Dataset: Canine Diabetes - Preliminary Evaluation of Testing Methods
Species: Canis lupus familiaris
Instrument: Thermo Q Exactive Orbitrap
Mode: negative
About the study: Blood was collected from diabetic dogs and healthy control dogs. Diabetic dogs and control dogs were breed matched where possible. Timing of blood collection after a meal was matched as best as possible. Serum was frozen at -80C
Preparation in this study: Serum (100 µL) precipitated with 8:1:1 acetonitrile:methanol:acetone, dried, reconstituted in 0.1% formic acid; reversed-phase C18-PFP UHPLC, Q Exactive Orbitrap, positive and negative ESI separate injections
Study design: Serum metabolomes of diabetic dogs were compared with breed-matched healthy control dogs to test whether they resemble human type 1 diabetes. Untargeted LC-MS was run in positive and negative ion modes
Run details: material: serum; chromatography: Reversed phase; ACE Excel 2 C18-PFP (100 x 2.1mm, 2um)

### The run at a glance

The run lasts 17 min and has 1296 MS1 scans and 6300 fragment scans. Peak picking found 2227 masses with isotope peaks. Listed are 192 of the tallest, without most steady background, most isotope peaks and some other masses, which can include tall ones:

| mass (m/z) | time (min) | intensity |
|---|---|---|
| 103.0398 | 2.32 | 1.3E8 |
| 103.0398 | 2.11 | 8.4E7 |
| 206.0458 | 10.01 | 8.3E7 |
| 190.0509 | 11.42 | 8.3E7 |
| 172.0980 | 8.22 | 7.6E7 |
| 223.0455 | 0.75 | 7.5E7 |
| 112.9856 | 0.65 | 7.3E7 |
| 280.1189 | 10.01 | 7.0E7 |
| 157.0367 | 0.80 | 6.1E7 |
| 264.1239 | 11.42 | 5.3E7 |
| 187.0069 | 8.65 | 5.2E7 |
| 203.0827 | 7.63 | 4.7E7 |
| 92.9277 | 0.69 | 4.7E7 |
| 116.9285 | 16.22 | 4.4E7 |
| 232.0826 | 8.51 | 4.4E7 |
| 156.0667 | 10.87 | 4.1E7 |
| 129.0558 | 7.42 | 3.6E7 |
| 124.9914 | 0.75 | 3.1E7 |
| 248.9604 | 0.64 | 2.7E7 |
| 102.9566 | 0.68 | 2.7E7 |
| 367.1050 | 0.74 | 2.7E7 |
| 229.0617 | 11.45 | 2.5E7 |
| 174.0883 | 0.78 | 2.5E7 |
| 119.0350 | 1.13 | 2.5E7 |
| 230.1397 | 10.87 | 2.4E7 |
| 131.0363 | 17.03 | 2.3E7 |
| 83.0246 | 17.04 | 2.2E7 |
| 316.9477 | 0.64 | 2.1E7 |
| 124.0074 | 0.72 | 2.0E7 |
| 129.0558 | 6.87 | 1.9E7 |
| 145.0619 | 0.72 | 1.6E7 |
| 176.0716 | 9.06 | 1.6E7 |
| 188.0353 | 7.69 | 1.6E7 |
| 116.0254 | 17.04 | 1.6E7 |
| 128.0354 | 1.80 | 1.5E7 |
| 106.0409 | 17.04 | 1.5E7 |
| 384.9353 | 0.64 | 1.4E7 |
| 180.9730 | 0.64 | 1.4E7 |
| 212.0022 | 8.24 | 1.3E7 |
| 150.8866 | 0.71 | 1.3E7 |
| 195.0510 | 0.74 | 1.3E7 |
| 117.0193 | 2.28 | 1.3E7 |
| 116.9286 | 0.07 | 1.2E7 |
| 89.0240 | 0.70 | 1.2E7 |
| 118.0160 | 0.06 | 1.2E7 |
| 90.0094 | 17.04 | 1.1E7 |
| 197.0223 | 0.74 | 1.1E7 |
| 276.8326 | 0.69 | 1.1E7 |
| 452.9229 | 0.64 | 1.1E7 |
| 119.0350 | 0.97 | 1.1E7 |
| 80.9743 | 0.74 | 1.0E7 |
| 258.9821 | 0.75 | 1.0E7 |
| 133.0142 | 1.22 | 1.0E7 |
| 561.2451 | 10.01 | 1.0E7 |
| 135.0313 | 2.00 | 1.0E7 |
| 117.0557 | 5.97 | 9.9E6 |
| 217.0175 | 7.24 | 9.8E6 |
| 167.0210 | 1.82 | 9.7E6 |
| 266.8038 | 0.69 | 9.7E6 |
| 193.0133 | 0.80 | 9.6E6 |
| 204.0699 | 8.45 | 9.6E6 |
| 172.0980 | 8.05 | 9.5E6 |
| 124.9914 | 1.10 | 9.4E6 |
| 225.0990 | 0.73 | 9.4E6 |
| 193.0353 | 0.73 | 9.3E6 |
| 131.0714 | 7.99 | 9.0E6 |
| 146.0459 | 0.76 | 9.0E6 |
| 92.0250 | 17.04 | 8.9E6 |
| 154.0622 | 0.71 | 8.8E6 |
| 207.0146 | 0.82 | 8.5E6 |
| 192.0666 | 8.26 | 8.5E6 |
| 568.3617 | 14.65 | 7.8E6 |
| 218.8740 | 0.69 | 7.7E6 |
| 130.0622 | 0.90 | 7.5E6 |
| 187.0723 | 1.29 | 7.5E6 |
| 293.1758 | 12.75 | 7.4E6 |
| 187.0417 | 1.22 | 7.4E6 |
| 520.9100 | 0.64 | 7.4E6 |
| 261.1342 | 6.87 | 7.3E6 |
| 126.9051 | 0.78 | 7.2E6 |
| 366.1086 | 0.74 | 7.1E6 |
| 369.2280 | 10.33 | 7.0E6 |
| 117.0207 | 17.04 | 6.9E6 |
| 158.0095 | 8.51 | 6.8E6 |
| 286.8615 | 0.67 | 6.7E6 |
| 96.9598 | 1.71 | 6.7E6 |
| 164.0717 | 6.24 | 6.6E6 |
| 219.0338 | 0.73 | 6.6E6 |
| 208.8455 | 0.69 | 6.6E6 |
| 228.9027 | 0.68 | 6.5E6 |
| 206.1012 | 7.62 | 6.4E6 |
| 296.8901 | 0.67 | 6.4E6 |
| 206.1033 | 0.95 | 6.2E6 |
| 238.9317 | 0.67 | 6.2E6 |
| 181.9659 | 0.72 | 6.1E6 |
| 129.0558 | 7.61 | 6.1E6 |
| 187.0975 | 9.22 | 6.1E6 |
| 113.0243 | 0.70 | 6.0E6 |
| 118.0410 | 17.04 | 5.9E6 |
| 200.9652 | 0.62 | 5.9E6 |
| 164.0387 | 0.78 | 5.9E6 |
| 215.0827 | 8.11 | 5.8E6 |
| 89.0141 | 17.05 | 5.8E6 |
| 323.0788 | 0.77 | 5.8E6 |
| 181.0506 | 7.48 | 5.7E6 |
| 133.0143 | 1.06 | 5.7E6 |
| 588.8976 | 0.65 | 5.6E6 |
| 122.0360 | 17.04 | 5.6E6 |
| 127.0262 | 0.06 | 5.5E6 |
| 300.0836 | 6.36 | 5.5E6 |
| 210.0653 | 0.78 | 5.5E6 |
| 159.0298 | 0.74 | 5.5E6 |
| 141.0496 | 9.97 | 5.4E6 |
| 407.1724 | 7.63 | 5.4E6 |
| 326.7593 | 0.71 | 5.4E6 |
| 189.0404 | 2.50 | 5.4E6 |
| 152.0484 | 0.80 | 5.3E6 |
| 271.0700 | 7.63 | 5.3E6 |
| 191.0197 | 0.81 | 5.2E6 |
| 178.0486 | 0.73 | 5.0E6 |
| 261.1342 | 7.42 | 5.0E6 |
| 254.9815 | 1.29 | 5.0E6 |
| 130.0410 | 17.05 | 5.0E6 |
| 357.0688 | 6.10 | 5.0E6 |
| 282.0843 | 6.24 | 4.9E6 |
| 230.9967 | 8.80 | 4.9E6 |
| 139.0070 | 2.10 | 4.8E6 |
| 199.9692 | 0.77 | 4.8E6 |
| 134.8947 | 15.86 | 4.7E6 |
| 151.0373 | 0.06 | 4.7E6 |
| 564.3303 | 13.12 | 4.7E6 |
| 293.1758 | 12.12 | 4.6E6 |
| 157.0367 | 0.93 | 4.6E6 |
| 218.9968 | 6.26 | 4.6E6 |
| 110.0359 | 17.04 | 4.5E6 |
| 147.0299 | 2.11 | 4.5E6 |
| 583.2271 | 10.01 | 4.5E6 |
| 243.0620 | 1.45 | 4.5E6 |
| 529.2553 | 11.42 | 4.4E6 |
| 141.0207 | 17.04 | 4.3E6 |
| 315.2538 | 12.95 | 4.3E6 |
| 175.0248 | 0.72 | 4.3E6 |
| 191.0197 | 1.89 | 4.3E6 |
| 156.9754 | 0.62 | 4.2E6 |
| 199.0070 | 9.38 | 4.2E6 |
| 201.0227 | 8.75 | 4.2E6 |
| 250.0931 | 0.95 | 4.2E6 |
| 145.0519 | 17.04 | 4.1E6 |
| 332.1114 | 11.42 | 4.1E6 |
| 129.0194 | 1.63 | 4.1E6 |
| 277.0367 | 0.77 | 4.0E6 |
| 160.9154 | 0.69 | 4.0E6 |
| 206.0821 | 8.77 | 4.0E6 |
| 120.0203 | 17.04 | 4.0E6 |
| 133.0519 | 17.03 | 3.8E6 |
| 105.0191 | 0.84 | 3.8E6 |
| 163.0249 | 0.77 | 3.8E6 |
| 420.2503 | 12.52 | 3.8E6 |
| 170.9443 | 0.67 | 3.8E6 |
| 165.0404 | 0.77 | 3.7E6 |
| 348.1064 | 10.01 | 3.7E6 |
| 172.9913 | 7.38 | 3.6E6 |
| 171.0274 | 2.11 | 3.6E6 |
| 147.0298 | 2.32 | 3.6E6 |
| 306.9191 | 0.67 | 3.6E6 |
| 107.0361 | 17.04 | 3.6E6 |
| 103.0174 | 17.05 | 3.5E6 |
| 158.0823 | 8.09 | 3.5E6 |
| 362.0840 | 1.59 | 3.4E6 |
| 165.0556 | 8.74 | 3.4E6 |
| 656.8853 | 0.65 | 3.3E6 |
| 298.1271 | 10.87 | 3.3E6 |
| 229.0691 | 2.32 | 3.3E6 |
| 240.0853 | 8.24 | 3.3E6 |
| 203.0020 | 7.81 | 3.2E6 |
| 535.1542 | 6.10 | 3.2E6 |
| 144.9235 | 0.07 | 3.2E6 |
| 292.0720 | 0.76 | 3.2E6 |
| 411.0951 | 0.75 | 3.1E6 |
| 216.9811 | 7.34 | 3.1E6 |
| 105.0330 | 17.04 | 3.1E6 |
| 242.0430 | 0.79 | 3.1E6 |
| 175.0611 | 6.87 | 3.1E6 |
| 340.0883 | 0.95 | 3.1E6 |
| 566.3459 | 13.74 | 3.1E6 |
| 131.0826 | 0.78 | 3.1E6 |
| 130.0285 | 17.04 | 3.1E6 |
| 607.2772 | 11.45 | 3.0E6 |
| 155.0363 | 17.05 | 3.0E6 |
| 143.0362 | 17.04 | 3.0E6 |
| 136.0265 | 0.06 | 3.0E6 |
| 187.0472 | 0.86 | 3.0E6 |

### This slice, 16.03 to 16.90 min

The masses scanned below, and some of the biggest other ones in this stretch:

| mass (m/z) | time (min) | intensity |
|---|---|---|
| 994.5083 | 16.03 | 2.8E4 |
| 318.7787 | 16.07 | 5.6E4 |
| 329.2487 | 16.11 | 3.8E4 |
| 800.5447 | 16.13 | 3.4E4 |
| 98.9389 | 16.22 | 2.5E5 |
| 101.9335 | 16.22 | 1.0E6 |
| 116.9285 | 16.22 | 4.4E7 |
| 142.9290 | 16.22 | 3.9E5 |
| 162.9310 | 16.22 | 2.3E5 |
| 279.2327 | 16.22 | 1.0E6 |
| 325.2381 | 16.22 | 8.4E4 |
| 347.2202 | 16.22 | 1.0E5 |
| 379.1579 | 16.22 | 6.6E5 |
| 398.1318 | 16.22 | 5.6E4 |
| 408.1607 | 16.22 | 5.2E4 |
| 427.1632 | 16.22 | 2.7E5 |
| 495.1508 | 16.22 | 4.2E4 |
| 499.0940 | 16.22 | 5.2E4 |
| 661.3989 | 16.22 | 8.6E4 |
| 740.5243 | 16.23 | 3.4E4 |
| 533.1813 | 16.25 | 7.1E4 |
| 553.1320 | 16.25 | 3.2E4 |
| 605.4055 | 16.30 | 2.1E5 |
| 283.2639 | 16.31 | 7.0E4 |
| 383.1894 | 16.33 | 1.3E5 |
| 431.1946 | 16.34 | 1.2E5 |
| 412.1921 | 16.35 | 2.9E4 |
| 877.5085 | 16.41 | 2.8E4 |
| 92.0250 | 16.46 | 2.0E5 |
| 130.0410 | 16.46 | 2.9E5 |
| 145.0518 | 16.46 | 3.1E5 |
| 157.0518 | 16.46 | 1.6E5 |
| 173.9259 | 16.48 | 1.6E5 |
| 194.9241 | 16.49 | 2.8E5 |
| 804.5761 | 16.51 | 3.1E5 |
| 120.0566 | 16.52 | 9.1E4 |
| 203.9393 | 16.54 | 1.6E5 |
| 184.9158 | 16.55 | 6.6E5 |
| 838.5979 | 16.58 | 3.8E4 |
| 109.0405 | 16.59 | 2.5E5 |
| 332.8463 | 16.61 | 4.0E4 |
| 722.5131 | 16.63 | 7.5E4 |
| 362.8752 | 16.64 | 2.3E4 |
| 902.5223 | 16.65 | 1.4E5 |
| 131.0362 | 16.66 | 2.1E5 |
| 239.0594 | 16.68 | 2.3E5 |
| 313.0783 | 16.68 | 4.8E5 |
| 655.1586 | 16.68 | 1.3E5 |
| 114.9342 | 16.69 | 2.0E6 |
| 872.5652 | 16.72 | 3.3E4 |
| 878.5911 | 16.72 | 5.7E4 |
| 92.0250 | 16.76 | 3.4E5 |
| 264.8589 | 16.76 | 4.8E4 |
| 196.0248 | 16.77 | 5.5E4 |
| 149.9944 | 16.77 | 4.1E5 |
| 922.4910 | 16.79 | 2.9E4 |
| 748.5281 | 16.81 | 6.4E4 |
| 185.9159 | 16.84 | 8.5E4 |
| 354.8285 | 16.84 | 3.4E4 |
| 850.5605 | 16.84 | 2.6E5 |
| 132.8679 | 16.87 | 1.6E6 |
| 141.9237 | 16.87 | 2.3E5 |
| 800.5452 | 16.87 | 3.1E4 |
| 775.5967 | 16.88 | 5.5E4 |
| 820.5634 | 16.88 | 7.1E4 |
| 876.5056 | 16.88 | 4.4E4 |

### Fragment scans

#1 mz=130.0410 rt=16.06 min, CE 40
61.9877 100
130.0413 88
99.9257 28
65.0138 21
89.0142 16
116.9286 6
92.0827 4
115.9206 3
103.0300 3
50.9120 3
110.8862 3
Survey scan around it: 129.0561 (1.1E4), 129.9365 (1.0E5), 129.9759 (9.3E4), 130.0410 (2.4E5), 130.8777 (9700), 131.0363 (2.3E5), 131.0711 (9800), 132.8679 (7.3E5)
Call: Ion formula probably C7H4N3-.

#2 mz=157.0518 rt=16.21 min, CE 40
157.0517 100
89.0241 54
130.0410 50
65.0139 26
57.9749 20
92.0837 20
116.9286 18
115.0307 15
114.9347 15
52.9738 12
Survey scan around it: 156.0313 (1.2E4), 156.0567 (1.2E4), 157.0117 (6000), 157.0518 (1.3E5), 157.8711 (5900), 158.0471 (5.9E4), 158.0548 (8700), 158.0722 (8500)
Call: Ion formula probably C8H5N4-.

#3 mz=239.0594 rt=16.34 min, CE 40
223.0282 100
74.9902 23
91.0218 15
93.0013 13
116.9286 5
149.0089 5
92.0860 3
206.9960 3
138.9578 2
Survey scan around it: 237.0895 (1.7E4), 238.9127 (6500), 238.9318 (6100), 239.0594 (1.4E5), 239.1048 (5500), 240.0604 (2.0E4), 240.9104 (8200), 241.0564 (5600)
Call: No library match. Tentative formulas, best first: C8H15O6S- 0.47. Losses from the precursor: C6H10O4 to 93.0013.

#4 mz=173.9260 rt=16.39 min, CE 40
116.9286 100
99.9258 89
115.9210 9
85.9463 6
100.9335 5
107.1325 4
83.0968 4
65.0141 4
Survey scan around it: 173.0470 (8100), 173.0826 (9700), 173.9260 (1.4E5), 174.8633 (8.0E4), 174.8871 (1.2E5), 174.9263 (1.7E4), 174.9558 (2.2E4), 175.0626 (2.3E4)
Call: Likely inorganic or metal-containing ion.

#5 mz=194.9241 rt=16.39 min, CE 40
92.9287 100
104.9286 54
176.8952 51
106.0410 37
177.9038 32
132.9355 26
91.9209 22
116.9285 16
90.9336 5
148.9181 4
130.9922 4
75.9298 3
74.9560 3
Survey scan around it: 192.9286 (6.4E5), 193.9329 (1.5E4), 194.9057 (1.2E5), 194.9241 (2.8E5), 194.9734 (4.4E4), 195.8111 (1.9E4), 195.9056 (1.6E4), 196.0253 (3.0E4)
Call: Likely inorganic or metal-containing ion.

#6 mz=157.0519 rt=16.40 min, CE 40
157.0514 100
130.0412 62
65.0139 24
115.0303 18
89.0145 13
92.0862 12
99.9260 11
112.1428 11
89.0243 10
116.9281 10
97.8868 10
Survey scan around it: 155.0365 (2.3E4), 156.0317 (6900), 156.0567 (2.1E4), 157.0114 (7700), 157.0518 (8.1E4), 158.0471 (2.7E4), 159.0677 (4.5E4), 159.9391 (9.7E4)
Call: C8H5N4-; most likely C8H6N4 as [M-H]-. No structure assigned.
Possible structures for C8H6N4 [M-H]- (probability): [3-(cyanoamino)phenyl]cyanamide, N#CNc1cccc(NC#N)c1, p=13%; [2-(cyanoamino)phenyl]cyanamide, N#CNc1ccccc1NC#N, p=7%; something else, p=80%
Peak assignments: 157.0514: C8H5N4- (precursor); 130.0412: C7H4N3-; 65.0139: C3HN2-

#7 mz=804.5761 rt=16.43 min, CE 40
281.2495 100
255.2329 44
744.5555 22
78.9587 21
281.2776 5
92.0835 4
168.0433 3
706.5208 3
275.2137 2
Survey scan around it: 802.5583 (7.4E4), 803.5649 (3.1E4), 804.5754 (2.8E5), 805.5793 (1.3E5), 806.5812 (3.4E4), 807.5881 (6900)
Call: The fragments point to phosphatidylcholine: PC 16:0_18:1, C42H82NO8P, [M+HCOO]-.
Peak assignments: 744.5555: C41H79NO8P-; 281.2495: C18H33O2-; 255.2329: C16H31O2-; 78.9587: O3P-

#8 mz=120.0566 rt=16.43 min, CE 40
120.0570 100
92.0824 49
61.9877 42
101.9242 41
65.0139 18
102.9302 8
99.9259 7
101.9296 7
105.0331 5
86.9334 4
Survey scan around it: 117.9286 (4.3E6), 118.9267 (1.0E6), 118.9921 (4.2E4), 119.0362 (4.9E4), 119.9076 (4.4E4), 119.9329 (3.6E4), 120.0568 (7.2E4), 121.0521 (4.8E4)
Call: Likely inorganic or metal-containing ion. The spectrum may be mixed.

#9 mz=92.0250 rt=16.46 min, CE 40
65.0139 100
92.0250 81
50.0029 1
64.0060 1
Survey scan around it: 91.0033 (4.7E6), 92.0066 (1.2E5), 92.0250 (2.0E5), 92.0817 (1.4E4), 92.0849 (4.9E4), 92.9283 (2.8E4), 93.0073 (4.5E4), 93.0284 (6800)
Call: C4H2N3-; most likely C4H3N3 as [M-H]-. No structure assigned.
Peak assignments: 92.0250: C4H2N3- (precursor); 65.0139: C3HN2-

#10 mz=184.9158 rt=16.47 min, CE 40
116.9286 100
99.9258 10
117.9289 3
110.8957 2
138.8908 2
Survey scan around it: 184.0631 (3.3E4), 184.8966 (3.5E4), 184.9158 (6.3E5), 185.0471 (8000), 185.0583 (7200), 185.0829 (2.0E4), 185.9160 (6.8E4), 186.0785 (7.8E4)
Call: Likely inorganic or metal-containing ion.

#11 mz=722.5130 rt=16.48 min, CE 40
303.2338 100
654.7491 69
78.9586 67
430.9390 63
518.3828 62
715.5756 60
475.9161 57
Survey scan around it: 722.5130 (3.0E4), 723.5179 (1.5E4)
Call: Ion formula probably C41H73NO7P-. Some main peaks are unassigned, so the spectrum may be mixed.

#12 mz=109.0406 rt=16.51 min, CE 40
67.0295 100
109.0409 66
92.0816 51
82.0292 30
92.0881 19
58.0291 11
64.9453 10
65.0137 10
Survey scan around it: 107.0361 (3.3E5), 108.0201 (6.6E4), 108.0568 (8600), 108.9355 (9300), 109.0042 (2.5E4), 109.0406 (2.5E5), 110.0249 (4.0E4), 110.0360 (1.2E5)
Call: C5H5N2O-; most likely C5H6N2O as [M-H]-. No structure assigned.
Possible structures for C5H6N2O [M-H]- (probability): N-[(Z)-2-cyanoethenyl]acetamide, CC(=O)NC=CC#N, p=43%; N-(1-cyanoethenyl)acetamide, C=C(C#N)NC(C)=O, p=8%; something else, p=49%
Peak assignments: 109.0409: C5H5N2O- (precursor); 82.0292: C4H4NO-; 67.0295: C3H3N2-; 65.0137: C3HN2-

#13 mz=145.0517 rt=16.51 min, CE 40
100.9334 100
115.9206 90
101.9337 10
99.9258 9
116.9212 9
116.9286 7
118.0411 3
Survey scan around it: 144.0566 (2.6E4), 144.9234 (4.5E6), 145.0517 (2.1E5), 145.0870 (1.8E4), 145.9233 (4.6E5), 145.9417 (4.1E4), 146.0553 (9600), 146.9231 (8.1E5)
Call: Likely inorganic or metal-containing ion. The spectrum may be mixed.

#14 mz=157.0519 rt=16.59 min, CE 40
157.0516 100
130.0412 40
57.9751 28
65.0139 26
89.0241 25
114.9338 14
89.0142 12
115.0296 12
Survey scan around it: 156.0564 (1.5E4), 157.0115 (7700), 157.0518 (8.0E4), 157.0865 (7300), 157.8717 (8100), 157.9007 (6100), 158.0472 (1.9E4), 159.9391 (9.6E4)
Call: C8H5N4-; most likely C8H6N4 as [M-H]-. No structure assigned.
Possible structures for C8H6N4 [M-H]- (probability): [3-(cyanoamino)phenyl]cyanamide, N#CNc1cccc(NC#N)c1, p=13%; [2-(cyanoamino)phenyl]cyanamide, N#CNc1ccccc1NC#N, p=7%; something else, p=80%
Peak assignments: 157.0516: C8H5N4- (precursor); 130.0412: C7H4N3-; 65.0139: C3HN2-

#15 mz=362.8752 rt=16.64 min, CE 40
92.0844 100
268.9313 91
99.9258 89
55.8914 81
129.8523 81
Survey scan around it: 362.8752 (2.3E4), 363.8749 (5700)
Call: Likely inorganic or metal-containing ion.

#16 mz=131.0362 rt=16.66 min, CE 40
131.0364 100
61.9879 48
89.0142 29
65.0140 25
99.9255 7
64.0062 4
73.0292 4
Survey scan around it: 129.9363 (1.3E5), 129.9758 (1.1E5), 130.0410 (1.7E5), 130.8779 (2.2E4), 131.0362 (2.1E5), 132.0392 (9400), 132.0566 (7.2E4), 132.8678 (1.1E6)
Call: Ion formula C6H3N4-; adduct and structure open. This scan alone may not settle the call.

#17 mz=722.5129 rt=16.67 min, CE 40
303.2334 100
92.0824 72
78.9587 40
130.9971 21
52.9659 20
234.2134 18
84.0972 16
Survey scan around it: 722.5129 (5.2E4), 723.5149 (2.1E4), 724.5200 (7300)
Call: C41H73NO7P-; most likely C41H74NO7P as [M-H]-. No structure assigned.

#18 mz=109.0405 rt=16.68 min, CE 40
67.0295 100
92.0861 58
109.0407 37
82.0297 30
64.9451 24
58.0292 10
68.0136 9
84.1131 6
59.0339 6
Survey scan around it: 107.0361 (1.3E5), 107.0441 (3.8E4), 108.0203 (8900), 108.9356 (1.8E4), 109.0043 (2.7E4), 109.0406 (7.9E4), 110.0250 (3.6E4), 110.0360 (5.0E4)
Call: C5H5N2O-; most likely C5H6N2O as [M-H]-. No structure assigned.
Possible structures for C5H6N2O [M-H]- (probability): N-[(Z)-2-cyanoethenyl]acetamide, CC(=O)NC=CC#N, p=43%; N-(1-cyanoethenyl)acetamide, C=C(C#N)NC(C)=O, p=8%; something else, p=49%
Peak assignments: 109.0407: C5H5N2O- (precursor); 82.0297: C4H4NO-; 68.0136: C3H2NO-; 67.0295: C3H3N2-

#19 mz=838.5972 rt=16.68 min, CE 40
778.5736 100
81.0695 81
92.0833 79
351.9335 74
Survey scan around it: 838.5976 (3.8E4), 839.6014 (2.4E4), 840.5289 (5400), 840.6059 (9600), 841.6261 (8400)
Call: Likely the lipid PE O-40:5 (C45H82NO7P, [M+CH3COO]-).

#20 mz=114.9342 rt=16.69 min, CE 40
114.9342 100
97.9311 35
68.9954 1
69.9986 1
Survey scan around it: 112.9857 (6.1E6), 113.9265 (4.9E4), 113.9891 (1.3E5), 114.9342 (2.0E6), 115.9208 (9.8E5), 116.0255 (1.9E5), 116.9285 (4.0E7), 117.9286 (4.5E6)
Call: Likely inorganic or metal-containing ion. This scan alone may not settle the call.

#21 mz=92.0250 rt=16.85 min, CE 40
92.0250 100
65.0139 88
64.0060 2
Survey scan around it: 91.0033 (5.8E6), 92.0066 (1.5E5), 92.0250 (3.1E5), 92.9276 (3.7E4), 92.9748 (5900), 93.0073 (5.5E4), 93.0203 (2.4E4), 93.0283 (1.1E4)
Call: C4H2N3-; most likely C4H3N3 as [M-H]-. No structure assigned. Class: Organonitrogen compounds.
Possible structures for C4H3N3 [M-H]- (probability): 2-(aminomethylidene)propanedinitrile, N#CC(C#N)=CN, p=29%; 2-aminobut-2-enedinitrile, N#CC=C(N)C#N, p=5%; 1H-pyrazole-4-carbonitrile, N#Cc1cn[nH]c1, p=4%; something else, p=62%
Peak assignments: 92.0250: C4H2N3- (precursor); 65.0139: C3HN2-

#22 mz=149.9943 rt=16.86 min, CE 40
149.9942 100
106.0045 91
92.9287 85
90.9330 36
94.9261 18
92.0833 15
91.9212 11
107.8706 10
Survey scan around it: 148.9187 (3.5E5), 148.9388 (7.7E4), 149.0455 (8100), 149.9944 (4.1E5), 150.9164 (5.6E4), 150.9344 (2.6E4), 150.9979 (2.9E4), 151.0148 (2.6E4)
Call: Likely inorganic or metal-containing ion.

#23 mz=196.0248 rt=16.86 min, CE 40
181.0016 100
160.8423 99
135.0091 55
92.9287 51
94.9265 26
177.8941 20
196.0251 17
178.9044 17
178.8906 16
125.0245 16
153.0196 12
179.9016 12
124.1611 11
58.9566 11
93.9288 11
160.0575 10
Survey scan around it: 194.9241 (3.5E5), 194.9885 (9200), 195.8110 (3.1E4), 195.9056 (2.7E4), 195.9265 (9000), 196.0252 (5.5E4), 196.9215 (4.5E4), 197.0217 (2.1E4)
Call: C8H6NO5-; most likely C8H7NO5 as [M-H]-. No structure assigned. The spectrum may be mixed.

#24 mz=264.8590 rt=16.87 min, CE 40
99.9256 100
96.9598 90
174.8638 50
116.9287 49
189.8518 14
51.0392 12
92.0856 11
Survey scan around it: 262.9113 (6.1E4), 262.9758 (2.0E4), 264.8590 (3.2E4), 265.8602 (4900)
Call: Likely inorganic or metal-containing ion.

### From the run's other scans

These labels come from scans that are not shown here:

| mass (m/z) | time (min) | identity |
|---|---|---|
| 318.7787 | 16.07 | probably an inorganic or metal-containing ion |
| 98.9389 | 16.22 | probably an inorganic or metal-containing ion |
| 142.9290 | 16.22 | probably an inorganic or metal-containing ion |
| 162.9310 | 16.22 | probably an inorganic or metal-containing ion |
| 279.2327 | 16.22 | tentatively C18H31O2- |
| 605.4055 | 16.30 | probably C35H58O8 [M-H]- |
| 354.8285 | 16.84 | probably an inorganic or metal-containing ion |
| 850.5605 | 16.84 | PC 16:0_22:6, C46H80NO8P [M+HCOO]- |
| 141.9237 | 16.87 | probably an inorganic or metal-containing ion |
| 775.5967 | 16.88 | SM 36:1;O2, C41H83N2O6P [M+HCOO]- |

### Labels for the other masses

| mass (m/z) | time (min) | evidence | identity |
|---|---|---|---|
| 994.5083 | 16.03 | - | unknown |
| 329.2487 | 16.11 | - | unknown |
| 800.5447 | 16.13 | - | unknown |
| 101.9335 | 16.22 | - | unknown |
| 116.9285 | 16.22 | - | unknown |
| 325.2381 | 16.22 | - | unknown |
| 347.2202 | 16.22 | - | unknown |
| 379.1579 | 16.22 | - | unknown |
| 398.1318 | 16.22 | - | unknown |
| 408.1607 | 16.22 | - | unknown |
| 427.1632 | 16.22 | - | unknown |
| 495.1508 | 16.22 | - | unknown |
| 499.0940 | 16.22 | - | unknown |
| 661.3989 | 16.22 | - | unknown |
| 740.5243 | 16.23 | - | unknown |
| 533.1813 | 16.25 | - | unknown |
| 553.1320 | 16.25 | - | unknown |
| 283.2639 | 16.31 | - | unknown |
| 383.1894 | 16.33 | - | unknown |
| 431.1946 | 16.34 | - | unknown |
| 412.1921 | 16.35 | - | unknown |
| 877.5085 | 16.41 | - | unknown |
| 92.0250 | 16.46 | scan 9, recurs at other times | probably C4H3N3 [M-H]- (perhaps background, or a peak's tail) |
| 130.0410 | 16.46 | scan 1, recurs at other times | tentatively C7H4N3- (perhaps background, or a peak's tail) |
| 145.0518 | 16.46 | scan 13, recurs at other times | probably an inorganic or metal-containing ion (perhaps background, or a peak's tail) |
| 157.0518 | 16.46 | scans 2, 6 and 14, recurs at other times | probably C8H6N4 [M-H]- (perhaps background, or a peak's tail) |
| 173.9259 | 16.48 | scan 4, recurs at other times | probably an inorganic or metal-containing ion (perhaps background, or a peak's tail) |
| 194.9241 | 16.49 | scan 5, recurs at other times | probably an inorganic or metal-containing ion (perhaps background, or a peak's tail) |
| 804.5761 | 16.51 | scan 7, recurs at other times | PC 16:0_18:1, C42H82NO8P [M+HCOO]- (perhaps background, or a peak's tail) |
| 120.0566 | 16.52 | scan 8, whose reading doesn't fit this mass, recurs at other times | unknown (perhaps background, or a peak's tail) |
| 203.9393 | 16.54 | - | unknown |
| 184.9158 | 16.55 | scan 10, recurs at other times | probably an inorganic or metal-containing ion (perhaps background, or a peak's tail) |
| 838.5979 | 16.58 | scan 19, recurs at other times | likely PE O-40:5, C45H82NO7P [M+CH3COO]- (perhaps background, or a peak's tail) |
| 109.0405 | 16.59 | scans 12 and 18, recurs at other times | probably C5H6N2O [M-H]- (perhaps background, or a peak's tail) |
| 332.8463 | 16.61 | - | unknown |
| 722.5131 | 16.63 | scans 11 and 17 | probably C41H74NO7P [M-H]- |
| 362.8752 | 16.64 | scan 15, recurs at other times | probably an inorganic or metal-containing ion (perhaps background, or a peak's tail) |
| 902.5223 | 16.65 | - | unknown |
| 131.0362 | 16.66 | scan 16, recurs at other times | probably C6H3N4- (perhaps background, or a peak's tail) |
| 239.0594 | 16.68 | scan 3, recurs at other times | unknown (perhaps background, or a peak's tail) |
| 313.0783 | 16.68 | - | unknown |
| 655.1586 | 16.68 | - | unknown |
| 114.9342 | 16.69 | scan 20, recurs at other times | probably an inorganic or metal-containing ion (perhaps background, or a peak's tail) |
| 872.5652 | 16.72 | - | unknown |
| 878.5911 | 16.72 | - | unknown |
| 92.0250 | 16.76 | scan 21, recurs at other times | probably C4H3N3 [M-H]- (perhaps background, or a peak's tail) |
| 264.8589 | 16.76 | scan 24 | probably an inorganic or metal-containing ion |
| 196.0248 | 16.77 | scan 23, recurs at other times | probably C8H7NO5 [M-H]- (the spectrum may be mixed) (perhaps background, or a peak's tail) |
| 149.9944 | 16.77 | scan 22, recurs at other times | probably an inorganic or metal-containing ion (perhaps background, or a peak's tail) |
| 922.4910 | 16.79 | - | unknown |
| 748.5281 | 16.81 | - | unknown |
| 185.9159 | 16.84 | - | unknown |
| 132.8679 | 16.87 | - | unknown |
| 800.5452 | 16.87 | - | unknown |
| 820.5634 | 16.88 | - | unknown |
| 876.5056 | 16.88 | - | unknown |